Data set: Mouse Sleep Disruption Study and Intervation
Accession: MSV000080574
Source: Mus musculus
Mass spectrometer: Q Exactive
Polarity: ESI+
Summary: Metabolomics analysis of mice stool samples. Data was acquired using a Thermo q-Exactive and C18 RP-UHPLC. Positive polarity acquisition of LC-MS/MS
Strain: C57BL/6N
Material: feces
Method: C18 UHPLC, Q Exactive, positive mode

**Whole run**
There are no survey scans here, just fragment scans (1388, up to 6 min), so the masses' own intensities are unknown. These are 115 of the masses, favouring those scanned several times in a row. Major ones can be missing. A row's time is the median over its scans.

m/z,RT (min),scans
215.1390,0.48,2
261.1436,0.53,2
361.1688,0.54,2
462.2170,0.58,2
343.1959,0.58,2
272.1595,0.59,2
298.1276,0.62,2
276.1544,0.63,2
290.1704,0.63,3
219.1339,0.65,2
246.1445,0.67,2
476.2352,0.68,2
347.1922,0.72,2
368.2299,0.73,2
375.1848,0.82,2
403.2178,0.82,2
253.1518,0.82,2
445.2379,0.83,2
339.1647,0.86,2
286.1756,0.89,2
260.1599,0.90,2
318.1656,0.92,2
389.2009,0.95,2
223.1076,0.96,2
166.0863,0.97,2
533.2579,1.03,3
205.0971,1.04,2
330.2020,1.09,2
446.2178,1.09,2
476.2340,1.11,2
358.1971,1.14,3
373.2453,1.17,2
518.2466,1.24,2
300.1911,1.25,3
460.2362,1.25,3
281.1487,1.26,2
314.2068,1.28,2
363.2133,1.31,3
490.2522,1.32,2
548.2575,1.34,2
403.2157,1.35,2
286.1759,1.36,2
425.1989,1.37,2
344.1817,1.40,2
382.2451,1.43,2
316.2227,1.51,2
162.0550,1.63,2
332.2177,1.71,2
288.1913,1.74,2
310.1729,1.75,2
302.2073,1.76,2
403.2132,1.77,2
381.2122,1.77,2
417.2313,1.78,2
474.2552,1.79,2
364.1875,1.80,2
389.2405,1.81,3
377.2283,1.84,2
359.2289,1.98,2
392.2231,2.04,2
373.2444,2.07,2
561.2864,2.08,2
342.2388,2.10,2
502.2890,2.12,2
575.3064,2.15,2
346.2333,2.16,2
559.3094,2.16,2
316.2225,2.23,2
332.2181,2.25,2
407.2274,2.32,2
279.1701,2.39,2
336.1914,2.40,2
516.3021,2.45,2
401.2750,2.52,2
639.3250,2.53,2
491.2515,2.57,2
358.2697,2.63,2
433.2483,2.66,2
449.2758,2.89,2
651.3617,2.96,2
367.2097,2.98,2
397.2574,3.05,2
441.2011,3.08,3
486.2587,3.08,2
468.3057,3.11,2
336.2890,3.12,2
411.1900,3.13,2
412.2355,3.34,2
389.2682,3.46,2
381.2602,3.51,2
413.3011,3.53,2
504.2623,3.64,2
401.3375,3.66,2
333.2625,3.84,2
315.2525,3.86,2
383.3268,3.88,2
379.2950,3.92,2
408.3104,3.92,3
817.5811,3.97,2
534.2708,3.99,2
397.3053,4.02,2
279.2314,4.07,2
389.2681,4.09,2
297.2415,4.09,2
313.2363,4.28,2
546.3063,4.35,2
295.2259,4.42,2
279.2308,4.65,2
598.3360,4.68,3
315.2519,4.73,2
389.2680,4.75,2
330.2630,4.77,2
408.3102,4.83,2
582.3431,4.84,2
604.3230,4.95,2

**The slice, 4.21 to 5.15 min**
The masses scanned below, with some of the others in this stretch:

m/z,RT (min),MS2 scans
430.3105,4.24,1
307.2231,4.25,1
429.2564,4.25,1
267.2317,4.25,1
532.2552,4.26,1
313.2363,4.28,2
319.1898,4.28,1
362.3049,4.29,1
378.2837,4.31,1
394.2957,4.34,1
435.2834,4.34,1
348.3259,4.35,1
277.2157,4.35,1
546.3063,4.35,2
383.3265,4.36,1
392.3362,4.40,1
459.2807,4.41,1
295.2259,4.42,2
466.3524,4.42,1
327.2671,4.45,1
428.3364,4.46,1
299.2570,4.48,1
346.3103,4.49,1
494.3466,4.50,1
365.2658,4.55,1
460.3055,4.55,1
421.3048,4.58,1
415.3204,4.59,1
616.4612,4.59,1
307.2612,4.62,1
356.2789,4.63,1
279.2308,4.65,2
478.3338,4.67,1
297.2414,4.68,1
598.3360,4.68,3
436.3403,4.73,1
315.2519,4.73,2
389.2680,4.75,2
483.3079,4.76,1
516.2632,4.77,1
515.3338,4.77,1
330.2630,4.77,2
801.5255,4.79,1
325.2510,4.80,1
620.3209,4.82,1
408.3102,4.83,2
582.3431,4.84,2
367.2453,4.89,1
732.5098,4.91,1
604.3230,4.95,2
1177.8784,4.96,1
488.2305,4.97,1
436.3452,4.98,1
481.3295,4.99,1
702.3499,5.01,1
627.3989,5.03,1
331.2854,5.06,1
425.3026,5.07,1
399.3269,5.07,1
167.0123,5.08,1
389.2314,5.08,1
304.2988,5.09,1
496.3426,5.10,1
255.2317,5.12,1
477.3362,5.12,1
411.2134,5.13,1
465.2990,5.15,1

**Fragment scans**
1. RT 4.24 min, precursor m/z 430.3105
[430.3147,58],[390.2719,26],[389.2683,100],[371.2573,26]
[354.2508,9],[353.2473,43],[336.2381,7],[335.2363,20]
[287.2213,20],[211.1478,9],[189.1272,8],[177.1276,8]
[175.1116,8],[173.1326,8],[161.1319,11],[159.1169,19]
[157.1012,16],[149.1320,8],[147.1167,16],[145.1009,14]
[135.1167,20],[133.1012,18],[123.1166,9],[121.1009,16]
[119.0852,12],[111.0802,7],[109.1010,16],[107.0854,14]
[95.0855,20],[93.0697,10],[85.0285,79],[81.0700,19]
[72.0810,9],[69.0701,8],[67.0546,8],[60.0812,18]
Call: Fragments with one fitting formula: 173.1326 C13H17+, 161.1319 C12H17+, 159.1169 C12H15+, 157.1012 C12H13+, 149.1320 C11H17+, 147.1167 C11H15+, 145.1009 C11H13+, 135.1167 C10H15+, 133.1012 C10H13+, 123.1166 C9H15+, 121.1009 C9H13+, 119.0852 C9H11+, 109.1010 C8H13+, 107.0854 C8H11+, 95.0855 C7H11+, 93.0697 C7H9+, 85.0285 C4H5O2+, 81.0700 C6H9+, 72.0810 C4H10N+, 69.0701 C5H9+, 67.0546 C5H7+, 60.0812 C3H10N+. Possible markers: 85.0285 (the acylcarnitine marker).

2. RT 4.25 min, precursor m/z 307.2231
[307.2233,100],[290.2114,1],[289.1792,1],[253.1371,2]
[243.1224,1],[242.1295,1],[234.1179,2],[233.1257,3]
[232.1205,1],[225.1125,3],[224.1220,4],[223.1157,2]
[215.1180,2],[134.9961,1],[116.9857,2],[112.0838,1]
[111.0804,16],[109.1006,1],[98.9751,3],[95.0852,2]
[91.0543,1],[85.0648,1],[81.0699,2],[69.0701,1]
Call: Fragments with one fitting formula: 111.0804 C7H11O+, 95.0852 C7H11+, 81.0699 C6H9+, 69.0701 C5H9+.

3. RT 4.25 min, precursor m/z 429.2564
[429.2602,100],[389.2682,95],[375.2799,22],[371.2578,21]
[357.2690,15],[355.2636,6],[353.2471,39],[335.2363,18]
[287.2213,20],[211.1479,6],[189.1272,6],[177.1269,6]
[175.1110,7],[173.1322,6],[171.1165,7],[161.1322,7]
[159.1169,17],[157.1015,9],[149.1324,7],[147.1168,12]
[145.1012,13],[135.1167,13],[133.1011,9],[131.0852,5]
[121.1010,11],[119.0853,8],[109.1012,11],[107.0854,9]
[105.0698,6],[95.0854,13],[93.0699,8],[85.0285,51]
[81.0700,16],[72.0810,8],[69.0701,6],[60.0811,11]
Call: Ion formula probably C33H33+. May be an in-source fragment. Some main peaks are unassigned, so the spectrum may be mixed.

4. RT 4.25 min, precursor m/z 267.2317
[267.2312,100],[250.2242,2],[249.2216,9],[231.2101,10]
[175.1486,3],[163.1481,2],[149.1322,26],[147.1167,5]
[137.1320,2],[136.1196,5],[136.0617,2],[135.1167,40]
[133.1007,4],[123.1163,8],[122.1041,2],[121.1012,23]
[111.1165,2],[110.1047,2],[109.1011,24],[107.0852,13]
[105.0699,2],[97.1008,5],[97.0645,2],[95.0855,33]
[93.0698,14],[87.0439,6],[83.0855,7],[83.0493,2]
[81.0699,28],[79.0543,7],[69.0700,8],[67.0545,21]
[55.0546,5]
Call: Ion formula C17H31O2+; adduct and structure open. (p = 1.00).
Assigned peaks: 55.0546: C4H7+; 67.0545: C5H7+; 69.0700: C5H9+; 79.0543: C6H7+; 81.0699: C6H9+; 83.0493: C5H7O+; 83.0855: C6H11+; 87.0439: C4H7O2+; 93.0698: C7H9+; 95.0855: C7H11+; 97.0645: C6H9O+; 97.1008: C7H13+; 105.0699: C8H9+; 107.0852: C8H11+; 109.1011: C8H13+; 111.1165: C8H15+; 121.1012: C9H13+; 123.1163: C9H15+; 133.1007: C10H13+; 135.1167: C10H15+; 137.1320: C10H17+; 149.1322: C11H17+; 163.1481: C12H19+; 231.2101: C17H27+ loss of 2 H2O; 249.2216: C17H29O+ loss of H2O; 267.2312: precursor

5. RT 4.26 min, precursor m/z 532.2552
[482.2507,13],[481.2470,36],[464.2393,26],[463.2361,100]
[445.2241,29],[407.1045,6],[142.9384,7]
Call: Formula candidates: C28H38NO9+ 0.15.

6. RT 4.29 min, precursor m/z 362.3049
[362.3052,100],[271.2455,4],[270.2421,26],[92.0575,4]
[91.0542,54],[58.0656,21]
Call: Ion formula C23H40NO2+; adduct and structure open. (p = 1.00).
Assigned peaks: 58.0656: C3H8N+; 91.0542: C7H7+; 270.2421: C16H32NO2+ loss of C7H8; 362.3052: precursor

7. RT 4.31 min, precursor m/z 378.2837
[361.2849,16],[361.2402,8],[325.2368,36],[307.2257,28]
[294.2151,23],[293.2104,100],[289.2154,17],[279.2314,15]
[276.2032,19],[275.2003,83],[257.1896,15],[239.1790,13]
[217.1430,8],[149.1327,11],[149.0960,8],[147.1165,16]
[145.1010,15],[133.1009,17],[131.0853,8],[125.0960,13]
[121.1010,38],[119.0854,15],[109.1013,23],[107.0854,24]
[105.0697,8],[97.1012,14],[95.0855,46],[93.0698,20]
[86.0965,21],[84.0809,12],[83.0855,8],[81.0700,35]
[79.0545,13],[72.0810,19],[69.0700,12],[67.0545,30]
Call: Ion formula C19H40NO6+; adduct and structure open. (p = 0.99). Class: Fatty Acyls.
Assigned peaks: 67.0545: C5H7+; 69.0700: C5H9+; 79.0545: C6H7+; 81.0700: C6H9+; 83.0855: C6H11+; 93.0698: C7H9+; 95.0855: C7H11+; 97.1012: C7H13+; 105.0697: C8H9+; 107.0854: C8H11+; 109.1013: C8H13+; 119.0854: C9H11+; 121.1010: C9H13+; 125.0960: C8H13O+; 131.0853: C10H11+; 133.1009: C10H13+; 145.1010: C11H13+; 147.1165: C11H15+; 149.0960: C10H13O+; 149.1327: C11H17+; 217.1430: C11H21O4+; 275.2003: C18H27O2+; 279.2314: C18H31O2+; 289.2154: C19H29O2+; 293.2104: C18H29O3+; 307.2257: C19H31O3+; 325.2368: C19H33O4+ loss of 2 H2O + NH3

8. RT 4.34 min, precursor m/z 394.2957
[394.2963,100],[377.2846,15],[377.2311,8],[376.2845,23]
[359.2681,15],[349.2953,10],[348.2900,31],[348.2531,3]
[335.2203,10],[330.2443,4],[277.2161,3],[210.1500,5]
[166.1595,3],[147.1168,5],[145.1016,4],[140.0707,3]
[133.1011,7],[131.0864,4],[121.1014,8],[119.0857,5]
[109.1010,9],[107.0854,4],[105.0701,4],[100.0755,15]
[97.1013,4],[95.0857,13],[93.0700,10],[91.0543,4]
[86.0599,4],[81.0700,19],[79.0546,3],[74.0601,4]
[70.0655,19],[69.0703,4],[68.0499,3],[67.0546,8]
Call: Ion formula probably C23H40NO4+. (p = 0.59).
Assigned peaks: 67.0546: C5H7+; 68.0499: C4H6N+; 69.0703: C5H9+; 70.0655: C4H8N+; 74.0601: C3H8NO+; 79.0546: C6H7+; 81.0700: C6H9+; 86.0599: C4H8NO+; 91.0543: C7H7+; 93.0700: C7H9+; 95.0857: C7H11+; 97.1013: C7H13+; 100.0755: C5H10NO+; 105.0701: C8H9+; 107.0854: C8H11+; 109.1010: C8H13+; 119.0857: C9H11+; 121.1014: C9H13+; 131.0864: C10H11+; 133.1011: C10H13+; 140.0707: C7H10NO2+; 145.1016: C11H13+; 147.1168: C11H15+; 166.1595: C11H20N+; 277.2161: C18H29O2+; 330.2443: C21H32NO2+; 335.2203: C20H31O4+ loss of C3H9N; 348.2531: C21H34NO3+ loss of C2H6O; 348.2900: C22H38NO2+ loss of CH2O2; 376.2845: C23H38NO3+ loss of H2O; 394.2963: precursor

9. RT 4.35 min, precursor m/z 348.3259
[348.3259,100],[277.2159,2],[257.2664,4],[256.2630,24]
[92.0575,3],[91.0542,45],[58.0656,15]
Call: Ion formula C23H42NO+; adduct and structure open. (p = 1.00). Class: Benzene and substituted derivatives.
Assigned peaks: 58.0656: C3H8N+; 91.0542: C7H7+; 256.2630: C16H34NO+ loss of C7H8; 348.3259: precursor

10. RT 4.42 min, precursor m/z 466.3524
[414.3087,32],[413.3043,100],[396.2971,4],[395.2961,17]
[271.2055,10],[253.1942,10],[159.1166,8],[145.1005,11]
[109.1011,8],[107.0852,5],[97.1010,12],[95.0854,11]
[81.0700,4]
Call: Ion formula C27H48NO5+; adduct and structure open. (p = 1.00).
Assigned peaks: 81.0700: C6H9+; 95.0854: C7H11+; 97.1010: C7H13+; 107.0852: C8H11+; 109.1011: C8H13+; 145.1005: C11H13+; 159.1166: C12H15+; 253.1942: C19H25+; 395.2961: C27H39O2+; 413.3043: C27H41O3+ loss of 2 H2O + NH3

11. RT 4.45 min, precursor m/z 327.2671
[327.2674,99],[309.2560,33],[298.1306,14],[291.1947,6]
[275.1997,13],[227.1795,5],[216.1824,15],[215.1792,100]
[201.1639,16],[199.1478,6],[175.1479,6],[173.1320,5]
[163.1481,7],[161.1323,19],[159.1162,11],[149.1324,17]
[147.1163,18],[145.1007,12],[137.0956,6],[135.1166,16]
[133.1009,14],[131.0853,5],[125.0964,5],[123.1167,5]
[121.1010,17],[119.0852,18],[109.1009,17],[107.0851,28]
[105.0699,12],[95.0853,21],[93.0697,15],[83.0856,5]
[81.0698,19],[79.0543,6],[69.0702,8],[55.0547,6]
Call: Ion formula C23H35O+; adduct and structure open. (p = 1.00).
Assigned peaks: 55.0547: C4H7+; 69.0702: C5H9+; 79.0543: C6H7+; 81.0698: C6H9+; 83.0856: C6H11+; 93.0697: C7H9+; 95.0853: C7H11+; 105.0699: C8H9+; 107.0851: C8H11+; 109.1009: C8H13+; 119.0852: C9H11+; 121.1010: C9H13+; 123.1167: C9H15+; 125.0964: C8H13O+; 131.0853: C10H11+; 133.1009: C10H13+; 135.1166: C10H15+; 137.0956: C9H13O+; 145.1007: C11H13+; 147.1163: C11H15+; 149.1324: C11H17+; 159.1162: C12H15+; 161.1323: C12H17+; 163.1481: C12H19+; 173.1320: C13H17+; 175.1479: C13H19+; 199.1478: C15H19+; 201.1639: C15H21+; 215.1792: C16H23+; 227.1795: C17H23+; 309.2560: C23H33+ loss of H2O; 327.2674: precursor

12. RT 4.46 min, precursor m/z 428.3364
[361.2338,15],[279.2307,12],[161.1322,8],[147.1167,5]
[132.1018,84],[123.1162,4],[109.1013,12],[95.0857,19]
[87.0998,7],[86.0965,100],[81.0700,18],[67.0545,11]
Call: Ion C24H46NO5+, likely [M+H]+ of C24H45NO5; structure open. (p = 0.88).
Assigned peaks: 67.0545: C5H7+; 81.0700: C6H9+; 86.0965: C5H12N+; 95.0857: C7H11+; 109.1013: C8H13+; 123.1162: C9H15+; 132.1018: C6H14NO2+; 147.1167: C11H15+; 161.1322: C12H17+; 279.2307: C18H31O2+

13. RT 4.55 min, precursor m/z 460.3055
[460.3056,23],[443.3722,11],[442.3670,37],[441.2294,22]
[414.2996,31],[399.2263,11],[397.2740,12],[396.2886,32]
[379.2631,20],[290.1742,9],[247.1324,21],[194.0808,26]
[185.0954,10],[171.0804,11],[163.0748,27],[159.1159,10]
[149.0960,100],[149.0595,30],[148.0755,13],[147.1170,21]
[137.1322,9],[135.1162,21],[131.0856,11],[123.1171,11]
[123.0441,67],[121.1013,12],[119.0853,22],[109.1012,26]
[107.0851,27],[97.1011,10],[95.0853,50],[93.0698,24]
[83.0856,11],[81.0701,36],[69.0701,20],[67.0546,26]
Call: Ion formula probably C27H42NO5+. (p = 0.70).
Assigned peaks: 67.0546: C5H7+; 69.0701: C5H9+; 81.0701: C6H9+; 83.0856: C6H11+; 93.0698: C7H9+; 95.0853: C7H11+; 97.1011: C7H13+; 107.0851: C8H11+; 109.1012: C8H13+; 119.0853: C9H11+; 121.1013: C9H13+; 123.0441: C7H7O2+; 123.1171: C9H15+; 131.0856: C10H11+; 135.1162: C10H15+; 137.1322: C10H17+; 147.1170: C11H15+; 148.0755: C9H10NO+; 149.0595: C9H9O2+; 149.0960: C10H13O+; 159.1159: C12H15+; 163.0748: C10H11O2+; 171.0804: C12H11O+; 185.0954: C13H13O+; 194.0808: C10H12NO3+; 247.1324: C15H19O3+; 290.1742: C17H24NO3+; 379.2631: C26H35O2+; 396.2886: C26H38NO2+ loss of CH2O2 + H2O; 397.2740: C26H37O3+ loss of CH5NO2; 414.2996: C26H40NO3+ loss of CH2O2; 460.3056: precursor

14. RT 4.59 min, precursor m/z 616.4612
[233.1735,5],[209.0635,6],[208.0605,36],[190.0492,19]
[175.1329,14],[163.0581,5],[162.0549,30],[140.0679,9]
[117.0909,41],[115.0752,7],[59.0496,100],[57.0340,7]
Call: Ion formula C30H66NO11+; adduct and structure open. (p = 0.97).
Assigned peaks: 57.0340: C3H5O+; 59.0496: C3H7O+; 115.0752: C6H11O2+; 117.0909: C6H13O2+; 162.0549: C9H8NO2+; 175.1329: C9H19O3+; 190.0492: C10H8NO3+; 208.0605: C10H10NO4+; 233.1735: C12H25O4+

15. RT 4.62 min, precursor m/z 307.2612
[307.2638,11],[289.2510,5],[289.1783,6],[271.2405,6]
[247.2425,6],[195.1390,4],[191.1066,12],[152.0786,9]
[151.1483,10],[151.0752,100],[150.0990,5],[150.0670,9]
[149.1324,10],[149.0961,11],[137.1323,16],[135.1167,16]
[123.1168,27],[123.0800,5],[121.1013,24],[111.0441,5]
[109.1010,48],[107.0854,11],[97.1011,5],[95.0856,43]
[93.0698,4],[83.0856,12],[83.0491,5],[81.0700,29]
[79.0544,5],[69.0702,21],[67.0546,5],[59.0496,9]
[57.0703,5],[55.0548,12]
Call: Ion formula C20H35O2+; adduct and structure open. (p = 1.00).
Assigned peaks: 55.0548: C4H7+; 57.0703: C4H9+; 59.0496: C3H7O+; 67.0546: C5H7+; 69.0702: C5H9+; 79.0544: C6H7+; 81.0700: C6H9+; 83.0491: C5H7O+; 83.0856: C6H11+; 93.0698: C7H9+; 95.0856: C7H11+; 97.1011: C7H13+; 107.0854: C8H11+; 109.1010: C8H13+; 111.0441: C6H7O2+; 121.1013: C9H13+; 123.0800: C8H11O+; 123.1168: C9H15+; 135.1167: C10H15+; 137.1323: C10H17+; 149.0961: C10H13O+; 149.1324: C11H17+; 151.0752: C9H11O2+; 151.1483: C11H19+; 247.2425: C18H31+ loss of C2H4O2; 271.2405: C20H31+ loss of 2 H2O; 289.2510: C20H33O+ loss of H2O; 307.2638: precursor

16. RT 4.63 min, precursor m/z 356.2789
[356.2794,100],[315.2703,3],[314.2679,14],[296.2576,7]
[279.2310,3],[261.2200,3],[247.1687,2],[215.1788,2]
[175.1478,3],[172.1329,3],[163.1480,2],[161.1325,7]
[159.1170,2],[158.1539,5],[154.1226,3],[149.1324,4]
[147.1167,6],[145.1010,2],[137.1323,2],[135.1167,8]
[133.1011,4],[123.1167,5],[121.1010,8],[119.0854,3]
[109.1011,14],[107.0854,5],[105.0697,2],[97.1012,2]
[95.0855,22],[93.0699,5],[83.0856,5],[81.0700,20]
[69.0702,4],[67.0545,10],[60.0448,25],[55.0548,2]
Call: Ion formula C20H38NO4+; adduct and structure open. (p = 1.00).
Assigned peaks: 55.0548: C4H7+; 60.0448: C2H6NO+; 67.0545: C5H7+; 69.0702: C5H9+; 81.0700: C6H9+; 83.0856: C6H11+; 93.0699: C7H9+; 95.0855: C7H11+; 97.1012: C7H13+; 105.0697: C8H9+; 107.0854: C8H11+; 109.1011: C8H13+; 119.0854: C9H11+; 121.1010: C9H13+; 123.1167: C9H15+; 133.1011: C10H13+; 135.1167: C10H15+; 137.1323: C10H17+; 145.1010: C11H13+; 147.1167: C11H15+; 149.1324: C11H17+; 154.1226: C9H16NO+; 158.1539: C9H20NO+; 159.1170: C12H15+; 161.1325: C12H17+; 163.1480: C12H19+; 172.1329: C9H18NO2+; 175.1478: C13H19+; 261.2200: C18H29O+; 279.2310: C18H31O2+ loss of C2H7NO2; 296.2576: C18H34NO2+ loss of C2H4O2; 314.2679: C18H36NO3+ loss of C2H2O; 356.2794: precursor

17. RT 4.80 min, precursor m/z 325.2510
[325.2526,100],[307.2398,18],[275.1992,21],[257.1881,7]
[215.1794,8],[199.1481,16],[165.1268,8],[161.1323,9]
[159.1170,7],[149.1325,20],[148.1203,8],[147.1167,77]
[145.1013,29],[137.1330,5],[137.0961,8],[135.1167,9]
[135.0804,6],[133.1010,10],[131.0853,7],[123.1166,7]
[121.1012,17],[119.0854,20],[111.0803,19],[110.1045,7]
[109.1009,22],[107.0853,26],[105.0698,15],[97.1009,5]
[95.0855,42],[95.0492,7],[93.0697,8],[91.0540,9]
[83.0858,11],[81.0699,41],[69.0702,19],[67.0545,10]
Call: Ion formula C23H33O+; adduct and structure open. (p = 0.99).
Assigned peaks: 67.0545: C5H7+; 69.0702: C5H9+; 81.0699: C6H9+; 83.0858: C6H11+; 91.0540: C7H7+; 93.0697: C7H9+; 95.0492: C6H7O+; 95.0855: C7H11+; 97.1009: C7H13+; 105.0698: C8H9+; 107.0853: C8H11+; 109.1009: C8H13+; 111.0803: C7H11O+; 119.0854: C9H11+; 121.1012: C9H13+; 123.1166: C9H15+; 131.0853: C10H11+; 133.1010: C10H13+; 135.0804: C9H11O+; 135.1167: C10H15+; 137.0961: C9H13O+; 137.1330: C10H17+; 145.1013: C11H13+; 147.1167: C11H15+; 149.1325: C11H17+; 159.1170: C12H15+; 161.1323: C12H17+; 165.1268: C11H17O+; 199.1481: C15H19+; 215.1794: C16H23+; 325.2526: precursor
Structure candidates for C23H36O3 [M+H-2H2O]+, most likely first: CC(CCC(=O)O)C1CCC2C3CC=C4CC(O)CCC4C3CCC12C (0.14); other (0.86)

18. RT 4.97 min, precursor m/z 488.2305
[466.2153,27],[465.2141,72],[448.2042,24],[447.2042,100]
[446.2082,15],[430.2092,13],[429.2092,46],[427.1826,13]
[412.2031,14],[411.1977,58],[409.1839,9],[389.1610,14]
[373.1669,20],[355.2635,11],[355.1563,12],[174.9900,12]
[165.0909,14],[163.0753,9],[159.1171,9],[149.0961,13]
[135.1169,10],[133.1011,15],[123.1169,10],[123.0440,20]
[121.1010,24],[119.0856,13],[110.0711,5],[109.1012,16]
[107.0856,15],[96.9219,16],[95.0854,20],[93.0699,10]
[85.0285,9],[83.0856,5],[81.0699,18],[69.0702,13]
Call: Fragments with one fitting formula: 159.1171 C12H15+, 149.0961 C10H13O+, 135.1169 C10H15+, 133.1011 C10H13+, 123.1169 C9H15+, 121.1010 C9H13+, 119.0856 C9H11+, 110.0711 C5H8N3+, 109.1012 C8H13+, 107.0856 C8H11+, 95.0854 C7H11+, 93.0699 C7H9+, 85.0285 C4H5O2+, 83.0856 C6H11+, 81.0699 C6H9+, 69.0702 C5H9+.

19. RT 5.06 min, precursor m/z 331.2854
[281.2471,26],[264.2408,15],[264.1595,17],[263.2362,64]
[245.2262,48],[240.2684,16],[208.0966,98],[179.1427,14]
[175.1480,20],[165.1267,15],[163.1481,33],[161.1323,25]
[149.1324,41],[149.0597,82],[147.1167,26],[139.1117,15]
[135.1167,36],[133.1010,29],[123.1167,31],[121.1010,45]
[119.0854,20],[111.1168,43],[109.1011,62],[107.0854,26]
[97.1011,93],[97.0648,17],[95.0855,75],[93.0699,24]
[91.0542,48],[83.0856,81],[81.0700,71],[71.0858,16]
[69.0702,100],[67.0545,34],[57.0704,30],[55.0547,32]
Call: Ion C19H39O4+, likely [M+H]+ of C19H38O4; structure open. (p = 0.98).
Assigned peaks: 55.0547: C4H7+; 57.0704: C4H9+; 67.0545: C5H7+; 69.0702: C5H9+; 71.0858: C5H11+; 81.0700: C6H9+; 83.0856: C6H11+; 91.0542: C7H7+; 93.0699: C7H9+; 95.0855: C7H11+; 97.0648: C6H9O+; 97.1011: C7H13+; 107.0854: C8H11+; 109.1011: C8H13+; 111.1168: C8H15+; 119.0854: C9H11+; 121.1010: C9H13+; 123.1167: C9H15+; 133.1010: C10H13+; 135.1167: C10H15+; 139.1117: C9H15O+; 147.1167: C11H15+; 149.1324: C11H17+; 161.1323: C12H17+; 163.1481: C12H19+; 165.1267: C11H17O+; 175.1480: C13H19+; 179.1427: C12H19O+; 245.2262: C18H29+; 263.2362: C18H31O+; 281.2471: C18H33O2+
Structure candidates for C19H38O4 [M+H]+, most likely first: methyl 9,18-dihydroxyoctadecanoate, COC(=O)CCCCCCCC(O)CCCCCCCCCO (0.14); methyl 10,18-dihydroxyoctadecanoate, COC(=O)CCCCCCCCC(O)CCCCCCCCO (0.13); methyl 9,10-dihydroxyoctadecanoate, CCCCCCCCC(O)C(O)CCCCCCCC(=O)OC (0.04); other (0.69)

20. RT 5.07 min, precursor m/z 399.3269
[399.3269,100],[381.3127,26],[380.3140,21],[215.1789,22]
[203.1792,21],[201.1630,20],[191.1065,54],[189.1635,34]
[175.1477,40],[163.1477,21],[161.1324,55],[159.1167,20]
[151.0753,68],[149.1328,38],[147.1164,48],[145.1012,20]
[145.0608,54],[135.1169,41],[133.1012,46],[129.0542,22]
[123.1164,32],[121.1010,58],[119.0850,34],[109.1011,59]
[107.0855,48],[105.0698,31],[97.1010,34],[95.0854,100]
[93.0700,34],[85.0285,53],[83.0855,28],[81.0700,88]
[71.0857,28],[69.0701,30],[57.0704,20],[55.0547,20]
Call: Ion formula probably C27H43O2+. (p = 0.80).
Assigned peaks: 55.0547: C4H7+; 57.0704: C4H9+; 69.0701: C5H9+; 71.0857: C5H11+; 81.0700: C6H9+; 83.0855: C6H11+; 85.0285: C4H5O2+; 93.0700: C7H9+; 95.0854: C7H11+; 97.1010: C7H13+; 105.0698: C8H9+; 107.0855: C8H11+; 109.1011: C8H13+; 119.0850: C9H11+; 121.1010: C9H13+; 123.1164: C9H15+; 133.1012: C10H13+; 135.1169: C10H15+; 145.1012: C11H13+; 147.1164: C11H15+; 149.1328: C11H17+; 151.0753: C9H11O2+; 159.1167: C12H15+; 161.1324: C12H17+; 163.1477: C12H19+; 175.1477: C13H19+; 189.1635: C14H21+; 191.1065: C12H15O2+; 201.1630: C15H21+; 203.1792: C15H23+; 215.1789: C16H23+; 399.3269: precursor

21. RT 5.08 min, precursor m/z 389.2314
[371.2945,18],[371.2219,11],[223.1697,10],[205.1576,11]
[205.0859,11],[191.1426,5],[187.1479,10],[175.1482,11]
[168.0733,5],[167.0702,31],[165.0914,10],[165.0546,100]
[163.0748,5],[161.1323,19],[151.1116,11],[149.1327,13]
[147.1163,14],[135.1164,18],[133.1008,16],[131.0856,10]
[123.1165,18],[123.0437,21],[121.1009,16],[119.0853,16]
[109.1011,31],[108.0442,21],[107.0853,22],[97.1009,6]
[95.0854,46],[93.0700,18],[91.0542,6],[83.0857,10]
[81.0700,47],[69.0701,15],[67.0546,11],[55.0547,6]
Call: Ion formula C23H33O5+; adduct and structure open. (p = 0.91).
Assigned peaks: 55.0547: C4H7+; 67.0546: C5H7+; 69.0701: C5H9+; 81.0700: C6H9+; 83.0857: C6H11+; 91.0542: C7H7+; 93.0700: C7H9+; 95.0854: C7H11+; 97.1009: C7H13+; 107.0853: C8H11+; 109.1011: C8H13+; 119.0853: C9H11+; 121.1009: C9H13+; 123.0437: C7H7O2+; 123.1165: C9H15+; 131.0856: C10H11+; 133.1008: C10H13+; 135.1164: C10H15+; 147.1163: C11H15+; 149.1327: C11H17+; 151.1116: C10H15O+; 161.1323: C12H17+; 163.0748: C10H11O2+; 165.0546: C9H9O3+; 165.0914: C10H13O2+; 167.0702: C9H11O3+; 175.1482: C13H19+; 187.1479: C14H19+; 191.1426: C13H19O+; 205.0859: C12H13O3+; 205.1576: C14H21O+; 223.1697: C14H23O2+; 371.2219: C23H31O4+ loss of H2O

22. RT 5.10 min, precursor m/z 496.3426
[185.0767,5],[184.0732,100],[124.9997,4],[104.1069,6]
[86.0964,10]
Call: Ion formula C24H51NO7P+; adduct and structure open. (p = 0.99).
Assigned peaks: 86.0964: C5H12N+; 104.1069: C5H14NO+; 124.9997: C2H6O4P+; 184.0732: C5H15NO4P+

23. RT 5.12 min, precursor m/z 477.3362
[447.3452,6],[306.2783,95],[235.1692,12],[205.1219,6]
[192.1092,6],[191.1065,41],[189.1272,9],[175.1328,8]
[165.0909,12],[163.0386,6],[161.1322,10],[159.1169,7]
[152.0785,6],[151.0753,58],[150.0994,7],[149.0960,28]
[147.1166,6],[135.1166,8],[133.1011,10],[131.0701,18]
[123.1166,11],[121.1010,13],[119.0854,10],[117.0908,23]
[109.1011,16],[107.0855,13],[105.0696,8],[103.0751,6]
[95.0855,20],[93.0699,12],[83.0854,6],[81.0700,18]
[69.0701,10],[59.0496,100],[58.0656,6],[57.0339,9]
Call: Fragments with one fitting formula: 161.1322 C12H17+, 159.1169 C12H15+, 149.0960 C10H13O+, 147.1166 C11H15+, 135.1166 C10H15+, 133.1011 C10H13+, 123.1166 C9H15+, 121.1010 C9H13+, 119.0854 C9H11+, 109.1011 C8H13+, 107.0855 C8H11+, 105.0696 C8H9+, 95.0855 C7H11+, 93.0699 C7H9+, 83.0854 C6H11+, 81.0700 C6H9+, 69.0701 C5H9+, 59.0496 C3H7O+, 58.0656 C3H8N+, 57.0339 C3H5O+.

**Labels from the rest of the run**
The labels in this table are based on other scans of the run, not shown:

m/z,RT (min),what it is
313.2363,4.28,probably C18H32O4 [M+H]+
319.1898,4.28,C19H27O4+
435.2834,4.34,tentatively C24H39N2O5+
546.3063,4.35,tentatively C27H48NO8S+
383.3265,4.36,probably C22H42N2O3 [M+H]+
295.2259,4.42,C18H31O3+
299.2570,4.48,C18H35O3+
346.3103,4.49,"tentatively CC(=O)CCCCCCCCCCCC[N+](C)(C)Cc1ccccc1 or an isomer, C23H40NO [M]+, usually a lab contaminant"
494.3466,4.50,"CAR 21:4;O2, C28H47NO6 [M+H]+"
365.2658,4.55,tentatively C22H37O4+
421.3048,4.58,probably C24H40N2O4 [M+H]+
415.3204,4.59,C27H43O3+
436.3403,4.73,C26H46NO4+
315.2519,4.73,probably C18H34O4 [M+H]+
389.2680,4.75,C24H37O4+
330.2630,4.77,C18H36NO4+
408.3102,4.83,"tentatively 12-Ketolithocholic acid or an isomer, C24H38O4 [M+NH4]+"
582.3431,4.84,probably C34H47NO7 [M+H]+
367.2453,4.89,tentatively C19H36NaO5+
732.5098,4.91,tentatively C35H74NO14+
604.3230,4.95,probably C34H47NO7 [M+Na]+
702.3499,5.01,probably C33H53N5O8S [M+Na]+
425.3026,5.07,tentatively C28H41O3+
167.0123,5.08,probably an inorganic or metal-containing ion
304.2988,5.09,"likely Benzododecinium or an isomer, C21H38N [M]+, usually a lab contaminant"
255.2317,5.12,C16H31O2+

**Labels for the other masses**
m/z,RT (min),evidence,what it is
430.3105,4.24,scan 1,unknown
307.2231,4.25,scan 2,unknown
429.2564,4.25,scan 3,tentatively C33H33+ (the spectrum may be mixed)
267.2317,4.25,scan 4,C17H31O2+
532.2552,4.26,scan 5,unknown
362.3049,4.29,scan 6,C23H40NO2+
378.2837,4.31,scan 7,C19H40NO6+
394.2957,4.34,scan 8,tentatively C23H40NO4+
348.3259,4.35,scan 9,C23H42NO+
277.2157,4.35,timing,probably [M+H-2H2O]+ of the molecule that gives 313.2363 (C18H32O4)
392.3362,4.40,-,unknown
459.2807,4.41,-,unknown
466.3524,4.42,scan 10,C27H48NO5+
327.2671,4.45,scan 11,C23H35O+
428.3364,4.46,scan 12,probably C24H45NO5 [M+H]+
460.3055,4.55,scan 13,tentatively C27H42NO5+
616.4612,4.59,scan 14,C30H66NO11+
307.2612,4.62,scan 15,C20H35O2+
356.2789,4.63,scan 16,C20H38NO4+
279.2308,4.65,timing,probably [M+H-2H2O]+ of the molecule that gives 315.2519 (C18H34O4)
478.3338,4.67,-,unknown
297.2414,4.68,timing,probably [M+H-H2O]+ of the molecule that gives 315.2519 (C18H34O4)
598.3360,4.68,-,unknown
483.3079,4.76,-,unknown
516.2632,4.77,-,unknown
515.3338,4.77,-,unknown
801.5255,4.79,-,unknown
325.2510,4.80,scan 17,C23H33O+
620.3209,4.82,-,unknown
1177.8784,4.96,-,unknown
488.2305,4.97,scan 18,unknown
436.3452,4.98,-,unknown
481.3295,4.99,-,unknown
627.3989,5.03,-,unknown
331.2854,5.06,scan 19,probably C19H38O4 [M+H]+
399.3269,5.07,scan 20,tentatively C27H43O2+
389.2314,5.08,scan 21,C23H33O5+
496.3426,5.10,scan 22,C24H51NO7P+
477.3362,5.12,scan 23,unknown
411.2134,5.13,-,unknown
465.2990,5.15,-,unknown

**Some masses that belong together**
- At 4.28 min, 2 masses probably come from one molecule, C18H32O4: 313.2363 [M+H]+ and 277.2157 [M+H-2H2O]+.
- At 4.73 min, 3 masses probably come from one molecule, C18H34O4: 315.2519 [M+H]+, 297.2414 [M+H-H2O]+ and 279.2308 [M+H-2H2O]+.